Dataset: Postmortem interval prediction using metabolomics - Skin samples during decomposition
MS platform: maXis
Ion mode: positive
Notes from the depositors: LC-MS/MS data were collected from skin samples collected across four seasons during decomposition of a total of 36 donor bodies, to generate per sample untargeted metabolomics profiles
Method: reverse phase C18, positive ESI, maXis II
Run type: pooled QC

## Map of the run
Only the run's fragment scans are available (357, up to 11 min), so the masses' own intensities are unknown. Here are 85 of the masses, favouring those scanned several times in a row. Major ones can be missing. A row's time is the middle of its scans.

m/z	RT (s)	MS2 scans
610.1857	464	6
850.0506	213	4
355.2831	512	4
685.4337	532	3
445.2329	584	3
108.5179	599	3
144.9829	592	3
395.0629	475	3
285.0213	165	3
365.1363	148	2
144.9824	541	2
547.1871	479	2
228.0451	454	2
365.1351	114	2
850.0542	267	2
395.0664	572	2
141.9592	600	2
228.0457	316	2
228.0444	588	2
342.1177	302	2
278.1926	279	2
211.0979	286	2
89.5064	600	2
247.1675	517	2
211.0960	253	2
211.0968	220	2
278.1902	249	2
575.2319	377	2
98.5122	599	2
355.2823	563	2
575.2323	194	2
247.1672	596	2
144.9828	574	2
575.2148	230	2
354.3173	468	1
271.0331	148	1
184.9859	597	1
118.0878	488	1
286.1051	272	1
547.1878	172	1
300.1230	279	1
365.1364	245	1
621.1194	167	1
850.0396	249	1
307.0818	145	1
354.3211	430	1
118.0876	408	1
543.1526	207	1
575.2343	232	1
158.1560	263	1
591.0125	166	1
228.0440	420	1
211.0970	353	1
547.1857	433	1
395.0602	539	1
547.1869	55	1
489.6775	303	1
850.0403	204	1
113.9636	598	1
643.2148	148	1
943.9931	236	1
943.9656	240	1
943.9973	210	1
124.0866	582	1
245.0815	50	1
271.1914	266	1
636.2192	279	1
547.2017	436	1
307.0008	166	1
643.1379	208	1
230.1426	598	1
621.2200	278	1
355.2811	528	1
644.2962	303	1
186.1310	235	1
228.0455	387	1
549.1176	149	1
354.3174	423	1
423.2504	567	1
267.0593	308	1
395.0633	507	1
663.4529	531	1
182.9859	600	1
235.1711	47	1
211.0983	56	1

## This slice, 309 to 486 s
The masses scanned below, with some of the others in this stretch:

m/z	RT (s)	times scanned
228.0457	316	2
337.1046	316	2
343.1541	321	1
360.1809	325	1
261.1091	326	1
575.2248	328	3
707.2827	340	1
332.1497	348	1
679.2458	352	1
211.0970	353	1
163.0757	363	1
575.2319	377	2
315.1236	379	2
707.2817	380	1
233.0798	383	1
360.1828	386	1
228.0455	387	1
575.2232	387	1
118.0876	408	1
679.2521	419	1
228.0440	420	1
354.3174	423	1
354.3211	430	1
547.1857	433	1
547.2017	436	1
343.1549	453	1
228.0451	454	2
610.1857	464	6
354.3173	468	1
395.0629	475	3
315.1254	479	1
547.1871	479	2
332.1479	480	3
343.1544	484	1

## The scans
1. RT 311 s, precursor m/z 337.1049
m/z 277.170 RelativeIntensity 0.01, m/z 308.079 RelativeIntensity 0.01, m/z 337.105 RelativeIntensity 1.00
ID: Tentative composition C18H18NaO5+. This ion alone may not settle the call.

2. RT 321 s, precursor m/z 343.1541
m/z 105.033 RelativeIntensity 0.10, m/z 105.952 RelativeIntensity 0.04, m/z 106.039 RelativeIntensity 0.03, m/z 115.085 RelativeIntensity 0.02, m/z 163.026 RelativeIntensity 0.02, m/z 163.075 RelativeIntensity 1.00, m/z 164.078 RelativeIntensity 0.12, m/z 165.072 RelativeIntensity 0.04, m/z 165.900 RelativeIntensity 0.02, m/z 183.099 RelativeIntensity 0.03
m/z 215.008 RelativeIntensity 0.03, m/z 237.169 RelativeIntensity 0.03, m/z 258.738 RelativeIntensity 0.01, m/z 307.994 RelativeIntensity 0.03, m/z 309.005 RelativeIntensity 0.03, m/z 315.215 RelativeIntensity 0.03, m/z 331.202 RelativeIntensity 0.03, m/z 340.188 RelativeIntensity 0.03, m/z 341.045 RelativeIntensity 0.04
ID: Tentatively Di(propylene glycol) dibenzoate, CC(COCC(C)OC(=O)c1ccccc1)OC(=O)c1ccccc1 (C20H22O5, [M+H]+). This scan alone may not settle the call.
Possible structures for C20H22O5 [M+H]+ (probability):
  Di(propylene glycol) dibenzoate, CC(COCC(C)OC(=O)c1ccccc1)OC(=O)c1ccccc1, p=51%
  2-(2-benzoyloxypropoxy)propyl benzoate, CC(COC(=O)c1ccccc1)OCC(C)OC(=O)c1ccccc1, p=8%
  3-(3-benzoyloxypropoxy)propyl benzoate, O=C(OCCCOCCCOC(=O)c1ccccc1)c1ccccc1, p=4%
  not listed, p=37%
Assigned peaks:
  105.033 C7H5O+
  163.075 C10H11O2+

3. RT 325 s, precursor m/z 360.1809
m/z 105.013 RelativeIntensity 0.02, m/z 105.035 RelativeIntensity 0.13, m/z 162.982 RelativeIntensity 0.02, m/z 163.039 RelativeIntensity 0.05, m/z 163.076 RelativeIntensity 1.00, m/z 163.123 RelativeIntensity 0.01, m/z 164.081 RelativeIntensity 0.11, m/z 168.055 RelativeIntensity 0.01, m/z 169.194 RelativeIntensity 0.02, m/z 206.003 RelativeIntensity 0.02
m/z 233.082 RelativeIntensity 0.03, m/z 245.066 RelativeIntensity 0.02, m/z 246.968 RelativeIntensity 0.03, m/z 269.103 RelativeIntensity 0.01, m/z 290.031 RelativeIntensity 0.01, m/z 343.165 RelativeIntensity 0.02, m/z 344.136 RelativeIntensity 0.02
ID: Tentatively Di(propylene glycol) dibenzoate, CC(COCC(C)OC(=O)c1ccccc1)OC(=O)c1ccccc1 (C20H22O5, [M+NH4]+). Likely class: Benzene and substituted derivatives.
Possible structures for C20H22O5 [M+NH4]+ (probability):
  Di(propylene glycol) dibenzoate, CC(COCC(C)OC(=O)c1ccccc1)OC(=O)c1ccccc1, p=61%
  2-(2-benzoyloxypropoxy)propyl benzoate, CC(COC(=O)c1ccccc1)OCC(C)OC(=O)c1ccccc1, p=14%
  2-(1-benzoyloxypropan-2-yloxy)propyl benzoate, CC(COC(=O)c1ccccc1)OC(C)COC(=O)c1ccccc1, p=6%
  3-(3-benzoyloxypropoxy)propyl benzoate, O=C(OCCCOCCCOC(=O)c1ccccc1)c1ccccc1, p=4%
  not listed, p=15%
Assigned peaks:
  163.039 C9H7O3+
  163.076 C10H11O2+

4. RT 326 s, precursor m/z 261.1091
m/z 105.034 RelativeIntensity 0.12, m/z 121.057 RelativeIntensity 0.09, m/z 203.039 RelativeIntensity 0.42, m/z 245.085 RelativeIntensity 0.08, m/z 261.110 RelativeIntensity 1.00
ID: Ion formula C13H18NaO4+; adduct and structure open. This ion alone may not settle the call.

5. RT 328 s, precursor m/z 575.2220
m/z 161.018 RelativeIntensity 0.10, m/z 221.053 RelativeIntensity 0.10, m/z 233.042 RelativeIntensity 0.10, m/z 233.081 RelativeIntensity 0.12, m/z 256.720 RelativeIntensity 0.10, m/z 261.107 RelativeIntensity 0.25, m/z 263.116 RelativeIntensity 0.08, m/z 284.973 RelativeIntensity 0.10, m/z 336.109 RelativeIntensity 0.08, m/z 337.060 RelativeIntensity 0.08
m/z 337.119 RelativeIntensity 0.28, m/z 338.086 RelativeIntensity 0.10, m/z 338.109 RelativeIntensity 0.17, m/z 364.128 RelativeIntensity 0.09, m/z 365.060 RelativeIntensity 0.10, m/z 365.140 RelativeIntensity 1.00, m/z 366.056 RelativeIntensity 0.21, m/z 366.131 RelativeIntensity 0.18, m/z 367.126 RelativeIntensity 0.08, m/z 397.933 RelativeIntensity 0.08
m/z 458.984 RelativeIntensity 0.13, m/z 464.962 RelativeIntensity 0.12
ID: C31H36NaO9+; most likely C31H36O9 as [M+Na]+. No structure assigned. This scan alone may not settle the call.
Assigned peaks:
  233.081 C13H13O4+
  261.107 C13H18NaO4+
  263.116 C11H19O7+
  337.119 C22H18NaO2+
  365.060 C18H14NaO7+

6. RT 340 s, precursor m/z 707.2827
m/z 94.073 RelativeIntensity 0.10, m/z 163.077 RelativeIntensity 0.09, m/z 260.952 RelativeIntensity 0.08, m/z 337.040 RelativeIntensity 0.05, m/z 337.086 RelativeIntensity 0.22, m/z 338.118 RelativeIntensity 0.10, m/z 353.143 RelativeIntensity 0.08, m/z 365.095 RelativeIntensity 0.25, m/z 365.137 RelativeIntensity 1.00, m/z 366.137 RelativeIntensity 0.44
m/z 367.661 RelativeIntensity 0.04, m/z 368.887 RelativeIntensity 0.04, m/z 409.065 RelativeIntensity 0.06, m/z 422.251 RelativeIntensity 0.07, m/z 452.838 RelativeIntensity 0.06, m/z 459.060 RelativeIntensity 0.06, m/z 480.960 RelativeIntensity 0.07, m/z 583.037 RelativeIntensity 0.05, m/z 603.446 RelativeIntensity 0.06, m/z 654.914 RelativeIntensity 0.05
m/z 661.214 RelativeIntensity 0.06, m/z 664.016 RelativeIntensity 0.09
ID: Tentatively Di(propylene glycol) dibenzoate, CC(COCC(C)OC(=O)c1ccccc1)OC(=O)c1ccccc1 (C20H22O5, [2M+Na]+). Likely class: Benzene and substituted derivatives. This ion alone may not settle the call.
Assigned peaks:
  163.077 C10H11O2+
  409.065 C23H14NaO6+

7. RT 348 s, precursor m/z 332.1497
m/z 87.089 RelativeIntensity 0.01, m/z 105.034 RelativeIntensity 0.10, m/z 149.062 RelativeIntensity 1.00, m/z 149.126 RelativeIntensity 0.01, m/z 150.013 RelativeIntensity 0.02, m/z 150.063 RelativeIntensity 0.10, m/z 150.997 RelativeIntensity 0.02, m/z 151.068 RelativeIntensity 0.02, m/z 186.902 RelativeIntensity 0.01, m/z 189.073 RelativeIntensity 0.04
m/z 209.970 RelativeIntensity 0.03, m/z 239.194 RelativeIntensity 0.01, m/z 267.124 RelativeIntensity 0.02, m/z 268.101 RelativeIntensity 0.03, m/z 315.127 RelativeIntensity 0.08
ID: Ion formula C18H22NO5+; adduct and structure open. This scan alone may not settle the call. Some main peaks are unassigned, so the spectrum may be mixed.

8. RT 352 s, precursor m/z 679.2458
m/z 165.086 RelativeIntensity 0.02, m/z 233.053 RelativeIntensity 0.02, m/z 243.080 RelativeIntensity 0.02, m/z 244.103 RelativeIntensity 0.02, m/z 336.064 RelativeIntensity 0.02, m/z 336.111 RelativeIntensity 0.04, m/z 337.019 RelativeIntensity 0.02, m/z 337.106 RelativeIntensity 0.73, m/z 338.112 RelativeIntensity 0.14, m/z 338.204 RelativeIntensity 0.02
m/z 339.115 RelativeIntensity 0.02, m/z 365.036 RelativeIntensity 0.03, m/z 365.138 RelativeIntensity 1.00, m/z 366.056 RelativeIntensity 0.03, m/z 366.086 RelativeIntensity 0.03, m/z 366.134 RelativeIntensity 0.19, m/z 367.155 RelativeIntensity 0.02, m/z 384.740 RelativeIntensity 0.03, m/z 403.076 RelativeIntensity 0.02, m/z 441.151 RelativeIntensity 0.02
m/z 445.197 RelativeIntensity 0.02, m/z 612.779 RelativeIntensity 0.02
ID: Tentative composition C38H40NaO10+. This ion alone may not settle the call.

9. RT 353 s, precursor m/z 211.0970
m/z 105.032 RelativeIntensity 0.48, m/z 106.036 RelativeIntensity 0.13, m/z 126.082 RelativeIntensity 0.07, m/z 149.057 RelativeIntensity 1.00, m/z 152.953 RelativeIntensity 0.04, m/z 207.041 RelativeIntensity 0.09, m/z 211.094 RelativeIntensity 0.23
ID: Ion formula C11H15O4+; adduct and structure open. This scan alone may not settle the call. Some main peaks are unassigned, so the spectrum may be mixed.

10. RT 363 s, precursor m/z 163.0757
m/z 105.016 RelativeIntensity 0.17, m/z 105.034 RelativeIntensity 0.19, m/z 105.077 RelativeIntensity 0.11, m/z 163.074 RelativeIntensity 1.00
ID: Tentative composition C10H11O2+.

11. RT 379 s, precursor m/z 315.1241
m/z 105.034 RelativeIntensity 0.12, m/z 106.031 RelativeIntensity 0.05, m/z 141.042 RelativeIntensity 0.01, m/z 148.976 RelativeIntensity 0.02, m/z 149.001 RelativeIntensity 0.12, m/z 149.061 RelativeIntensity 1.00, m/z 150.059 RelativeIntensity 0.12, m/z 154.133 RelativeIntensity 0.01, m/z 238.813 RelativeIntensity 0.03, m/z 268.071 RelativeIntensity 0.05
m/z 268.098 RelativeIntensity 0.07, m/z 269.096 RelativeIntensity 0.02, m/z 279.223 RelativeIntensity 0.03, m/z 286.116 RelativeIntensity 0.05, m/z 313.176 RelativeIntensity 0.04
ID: Likely Diethylene glycol dibenzoate, O=C(OCCOCCOC(=O)c1ccccc1)c1ccccc1 (C18H18O5, [M+H]+).
Possible structures for C18H18O5 [M+H]+ (probability):
  Diethylene glycol dibenzoate, O=C(OCCOCCOC(=O)c1ccccc1)c1ccccc1, p=86%
  not listed, p=14%
Assigned peaks:
  105.034 C7H5O+ benzoyl
  149.061 C9H9O2+

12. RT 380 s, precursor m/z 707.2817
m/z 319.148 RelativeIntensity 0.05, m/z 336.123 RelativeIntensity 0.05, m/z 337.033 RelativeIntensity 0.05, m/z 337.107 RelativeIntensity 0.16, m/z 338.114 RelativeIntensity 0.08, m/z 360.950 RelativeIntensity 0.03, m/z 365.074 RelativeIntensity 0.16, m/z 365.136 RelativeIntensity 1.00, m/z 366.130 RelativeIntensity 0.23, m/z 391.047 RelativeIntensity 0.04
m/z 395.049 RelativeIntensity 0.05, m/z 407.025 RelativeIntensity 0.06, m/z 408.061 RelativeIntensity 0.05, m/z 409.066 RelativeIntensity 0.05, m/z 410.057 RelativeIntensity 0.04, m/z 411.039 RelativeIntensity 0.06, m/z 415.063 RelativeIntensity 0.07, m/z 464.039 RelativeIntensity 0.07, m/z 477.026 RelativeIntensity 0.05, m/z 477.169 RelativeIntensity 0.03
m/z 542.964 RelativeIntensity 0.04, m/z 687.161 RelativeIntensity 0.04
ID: [2M+Na]+ of C20H22O5; a weak lead is Di(propylene glycol) dibenzoate, CC(COCC(C)OC(=O)c1ccccc1)OC(=O)c1ccccc1 or something close to it. This ion alone may not settle the call.
Assigned peaks:
  395.049 C22H12NaO6+
  411.039 C20H11O10+

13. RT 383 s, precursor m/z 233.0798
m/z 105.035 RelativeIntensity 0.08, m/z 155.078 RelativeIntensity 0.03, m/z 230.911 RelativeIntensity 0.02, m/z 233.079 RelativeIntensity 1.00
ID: C11H14NaO4+; most likely C11H14O4 as [M+Na]+. No structure assigned. This ion alone may not settle the call.
Assigned peaks:
  105.035 C7H5O+
  233.079 C11H14NaO4+ (precursor)

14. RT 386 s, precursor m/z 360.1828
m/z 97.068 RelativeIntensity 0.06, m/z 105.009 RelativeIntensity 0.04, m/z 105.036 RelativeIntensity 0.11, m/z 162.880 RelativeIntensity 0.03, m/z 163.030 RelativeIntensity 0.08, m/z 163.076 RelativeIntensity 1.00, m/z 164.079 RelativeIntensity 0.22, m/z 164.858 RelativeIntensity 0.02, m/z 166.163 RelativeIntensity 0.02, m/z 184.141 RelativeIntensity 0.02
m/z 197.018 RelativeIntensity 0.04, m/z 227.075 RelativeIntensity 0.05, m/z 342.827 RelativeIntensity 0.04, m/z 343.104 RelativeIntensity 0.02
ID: [M+NH4]+ of C20H22O5; probably Di(propylene glycol) dibenzoate, CC(COCC(C)OC(=O)c1ccccc1)OC(=O)c1ccccc1 or a near isomer. Likely class: Benzene and substituted derivatives. This scan alone may not settle the call.
Possible structures for C20H22O5 [M+NH4]+ (probability):
  Di(propylene glycol) dibenzoate, CC(COCC(C)OC(=O)c1ccccc1)OC(=O)c1ccccc1, p=46%
  2-(2-benzoyloxypropoxy)propyl benzoate, CC(COC(=O)c1ccccc1)OCC(C)OC(=O)c1ccccc1, p=19%
  2-(1-benzoyloxypropan-2-yloxy)propyl benzoate, CC(COC(=O)c1ccccc1)OC(C)COC(=O)c1ccccc1, p=9%
  3-(3-benzoyloxypropoxy)propyl benzoate, O=C(OCCCOCCCOC(=O)c1ccccc1)c1ccccc1, p=8%
  not listed, p=18%
Assigned peaks:
  163.076 C10H11O2+

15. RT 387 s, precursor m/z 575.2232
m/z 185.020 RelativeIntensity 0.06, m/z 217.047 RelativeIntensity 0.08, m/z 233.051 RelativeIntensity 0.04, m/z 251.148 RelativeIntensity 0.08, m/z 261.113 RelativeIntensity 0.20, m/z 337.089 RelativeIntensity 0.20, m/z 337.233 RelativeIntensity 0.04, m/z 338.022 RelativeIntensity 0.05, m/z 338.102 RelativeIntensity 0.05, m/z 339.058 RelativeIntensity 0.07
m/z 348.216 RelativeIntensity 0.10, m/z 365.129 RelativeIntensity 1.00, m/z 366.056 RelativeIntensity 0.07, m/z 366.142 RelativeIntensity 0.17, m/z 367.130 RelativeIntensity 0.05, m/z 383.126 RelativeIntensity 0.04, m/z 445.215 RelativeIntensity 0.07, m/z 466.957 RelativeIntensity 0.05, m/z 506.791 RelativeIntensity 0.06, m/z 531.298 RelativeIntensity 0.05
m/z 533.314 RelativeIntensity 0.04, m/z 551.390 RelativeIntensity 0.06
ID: Tentative composition C31H36NaO9+. This scan alone may not settle the call. Some main peaks are unassigned, so the spectrum may be mixed.

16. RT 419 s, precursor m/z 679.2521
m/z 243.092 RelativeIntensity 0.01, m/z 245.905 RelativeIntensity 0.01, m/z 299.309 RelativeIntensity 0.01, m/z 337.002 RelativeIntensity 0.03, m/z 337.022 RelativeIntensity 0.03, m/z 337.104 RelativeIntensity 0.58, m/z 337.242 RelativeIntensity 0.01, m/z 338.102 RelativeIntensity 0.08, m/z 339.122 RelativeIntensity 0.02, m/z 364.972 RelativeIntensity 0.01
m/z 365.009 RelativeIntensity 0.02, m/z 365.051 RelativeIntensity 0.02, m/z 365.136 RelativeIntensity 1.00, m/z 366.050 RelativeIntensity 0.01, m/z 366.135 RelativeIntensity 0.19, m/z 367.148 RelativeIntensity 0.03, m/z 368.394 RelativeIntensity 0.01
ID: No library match. Ranked ion formulas (unconfirmed): C28H43N2O17+, score 0.09.

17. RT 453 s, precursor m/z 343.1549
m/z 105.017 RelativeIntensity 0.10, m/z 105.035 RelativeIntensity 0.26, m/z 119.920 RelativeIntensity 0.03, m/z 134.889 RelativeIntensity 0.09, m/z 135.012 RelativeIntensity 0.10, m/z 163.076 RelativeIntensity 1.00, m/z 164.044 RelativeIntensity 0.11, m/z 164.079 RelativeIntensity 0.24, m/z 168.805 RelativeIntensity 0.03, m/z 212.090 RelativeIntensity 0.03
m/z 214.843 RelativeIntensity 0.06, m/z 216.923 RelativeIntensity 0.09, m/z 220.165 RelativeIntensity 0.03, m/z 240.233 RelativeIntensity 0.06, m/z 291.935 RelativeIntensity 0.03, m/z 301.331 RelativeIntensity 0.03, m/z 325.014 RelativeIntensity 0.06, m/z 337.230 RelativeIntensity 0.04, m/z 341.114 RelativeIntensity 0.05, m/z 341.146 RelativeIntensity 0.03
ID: Tentatively Di(propylene glycol) dibenzoate, CC(COCC(C)OC(=O)c1ccccc1)OC(=O)c1ccccc1 (C20H22O5, [M+H]+). This scan alone may not settle the call.
Possible structures for C20H22O5 [M+H]+ (probability):
  Di(propylene glycol) dibenzoate, CC(COCC(C)OC(=O)c1ccccc1)OC(=O)c1ccccc1, p=65%
  3-(3-benzoyloxypropoxy)propyl benzoate, O=C(OCCCOCCCOC(=O)c1ccccc1)c1ccccc1, p=8%
  2-(2-benzoyloxypropoxy)propyl benzoate, CC(COC(=O)c1ccccc1)OCC(C)OC(=O)c1ccccc1, p=7%
  3-(2-benzoyloxypropoxy)propyl benzoate, CC(COCCCOC(=O)c1ccccc1)OC(=O)c1ccccc1, p=3%
  not listed, p=17%
Assigned peaks:
  105.017 C3H5O4+
  105.035 C7H5O+
  163.076 C10H11O2+

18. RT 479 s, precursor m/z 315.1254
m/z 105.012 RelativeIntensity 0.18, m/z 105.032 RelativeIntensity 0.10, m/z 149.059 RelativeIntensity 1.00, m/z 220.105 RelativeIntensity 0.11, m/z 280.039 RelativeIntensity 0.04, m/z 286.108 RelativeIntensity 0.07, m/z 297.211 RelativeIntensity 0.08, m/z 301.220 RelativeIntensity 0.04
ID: Likely Diethylene glycol dibenzoate, O=C(OCCOCCOC(=O)c1ccccc1)c1ccccc1 (C18H18O5, [M+H]+). This scan alone may not settle the call.
Possible structures for C18H18O5 [M+H]+ (probability):
  Diethylene glycol dibenzoate, O=C(OCCOCCOC(=O)c1ccccc1)c1ccccc1, p=83%
  not listed, p=17%
Assigned peaks:
  105.032 C7H5O+ benzoyl
  149.059 C9H9O2+

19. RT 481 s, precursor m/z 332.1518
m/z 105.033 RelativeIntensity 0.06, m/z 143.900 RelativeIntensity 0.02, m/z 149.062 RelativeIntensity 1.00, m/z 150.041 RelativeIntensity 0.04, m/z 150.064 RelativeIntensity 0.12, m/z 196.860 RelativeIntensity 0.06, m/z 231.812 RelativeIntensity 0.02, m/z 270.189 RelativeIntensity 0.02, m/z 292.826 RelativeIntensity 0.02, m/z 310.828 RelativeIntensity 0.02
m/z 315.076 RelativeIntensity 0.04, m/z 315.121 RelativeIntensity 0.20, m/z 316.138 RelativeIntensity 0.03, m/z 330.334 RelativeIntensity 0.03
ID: Tentative composition C18H22NO5+. This scan alone may not settle the call. Some main peaks are unassigned, so the spectrum may be mixed.

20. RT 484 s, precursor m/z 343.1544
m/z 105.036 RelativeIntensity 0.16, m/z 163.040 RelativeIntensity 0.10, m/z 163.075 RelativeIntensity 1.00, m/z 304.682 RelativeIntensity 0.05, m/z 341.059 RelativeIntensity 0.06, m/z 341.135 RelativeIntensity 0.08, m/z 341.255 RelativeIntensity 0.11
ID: Tentatively Di(propylene glycol) dibenzoate, CC(COCC(C)OC(=O)c1ccccc1)OC(=O)c1ccccc1 (C20H22O5, [M+H]+). Likely class: Benzene and substituted derivatives. This scan alone may not settle the call.
Possible structures for C20H22O5 [M+H]+ (probability):
  Di(propylene glycol) dibenzoate, CC(COCC(C)OC(=O)c1ccccc1)OC(=O)c1ccccc1, p=56%
  2-(2-benzoyloxypropoxy)propyl benzoate, CC(COC(=O)c1ccccc1)OCC(C)OC(=O)c1ccccc1, p=10%
  3-(3-benzoyloxypropoxy)propyl benzoate, O=C(OCCCOCCCOC(=O)c1ccccc1)c1ccccc1, p=9%
  2-(1-benzoyloxypropan-2-yloxy)propyl benzoate, CC(COC(=O)c1ccccc1)OC(C)COC(=O)c1ccccc1, p=8%
  not listed, p=17%
Assigned peaks:
  163.040 C9H7O3+
  163.075 C10H11O2+

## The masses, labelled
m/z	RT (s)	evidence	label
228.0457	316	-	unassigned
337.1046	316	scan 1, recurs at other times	tentatively C18H18NaO5+ (perhaps background, or a peak's tail)
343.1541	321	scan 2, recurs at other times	tentatively Di(propylene glycol) dibenzoate, C20H22O5 [M+H]+, usually a lab contaminant (perhaps background, or a peak's tail)
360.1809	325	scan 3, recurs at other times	tentatively Di(propylene glycol) dibenzoate, C20H22O5 [M+NH4]+, usually a lab contaminant (perhaps background, or a peak's tail)
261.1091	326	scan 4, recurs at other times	probably C13H18NaO4+ (perhaps background, or a peak's tail)
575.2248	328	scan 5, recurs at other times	probably C31H36O9 [M+Na]+ (perhaps background, or a peak's tail)
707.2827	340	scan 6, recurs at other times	tentatively Di(propylene glycol) dibenzoate, C20H22O5 [2M+Na]+, usually a lab contaminant (perhaps background, or a peak's tail)
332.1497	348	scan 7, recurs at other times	probably C18H22NO5+ (the spectrum may be mixed) (perhaps background, or a peak's tail)
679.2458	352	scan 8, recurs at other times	tentatively C38H40NaO10+ (perhaps background, or a peak's tail)
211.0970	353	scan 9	probably C11H15O4+ (the spectrum may be mixed)
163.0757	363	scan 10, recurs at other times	tentatively C10H11O2+ (perhaps background, or a peak's tail)
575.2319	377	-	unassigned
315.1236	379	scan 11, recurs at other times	likely Diethylene glycol dibenzoate, C18H18O5 [M+H]+, usually a lab contaminant (perhaps background, or a peak's tail)
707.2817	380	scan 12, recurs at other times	tentatively Di(propylene glycol) dibenzoate or an isomer, C20H22O5 [2M+Na]+, usually a lab contaminant (perhaps background, or a peak's tail)
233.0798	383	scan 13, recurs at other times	probably C11H14O4 [M+Na]+ (perhaps background, or a peak's tail)
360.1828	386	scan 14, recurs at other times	likely Di(propylene glycol) dibenzoate or an isomer, C20H22O5 [M+NH4]+, usually a lab contaminant (perhaps background, or a peak's tail)
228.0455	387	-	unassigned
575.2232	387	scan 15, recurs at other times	tentatively C31H36NaO9+ (the spectrum may be mixed) (perhaps background, or a peak's tail)
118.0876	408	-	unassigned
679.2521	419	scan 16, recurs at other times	unassigned (perhaps background, or a peak's tail)
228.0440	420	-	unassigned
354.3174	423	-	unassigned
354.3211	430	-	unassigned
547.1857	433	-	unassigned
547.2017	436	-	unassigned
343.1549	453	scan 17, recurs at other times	tentatively Di(propylene glycol) dibenzoate, C20H22O5 [M+H]+, usually a lab contaminant (perhaps background, or a peak's tail)
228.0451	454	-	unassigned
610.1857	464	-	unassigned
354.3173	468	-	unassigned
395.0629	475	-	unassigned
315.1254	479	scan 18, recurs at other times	likely Diethylene glycol dibenzoate, C18H18O5 [M+H]+, usually a lab contaminant (perhaps background, or a peak's tail)
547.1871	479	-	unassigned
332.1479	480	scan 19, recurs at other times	tentatively C18H22NO5+ (the spectrum may be mixed) (perhaps background, or a peak's tail)
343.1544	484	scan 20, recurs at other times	tentatively Di(propylene glycol) dibenzoate, C20H22O5 [M+H]+, usually a lab contaminant (perhaps background, or a peak's tail)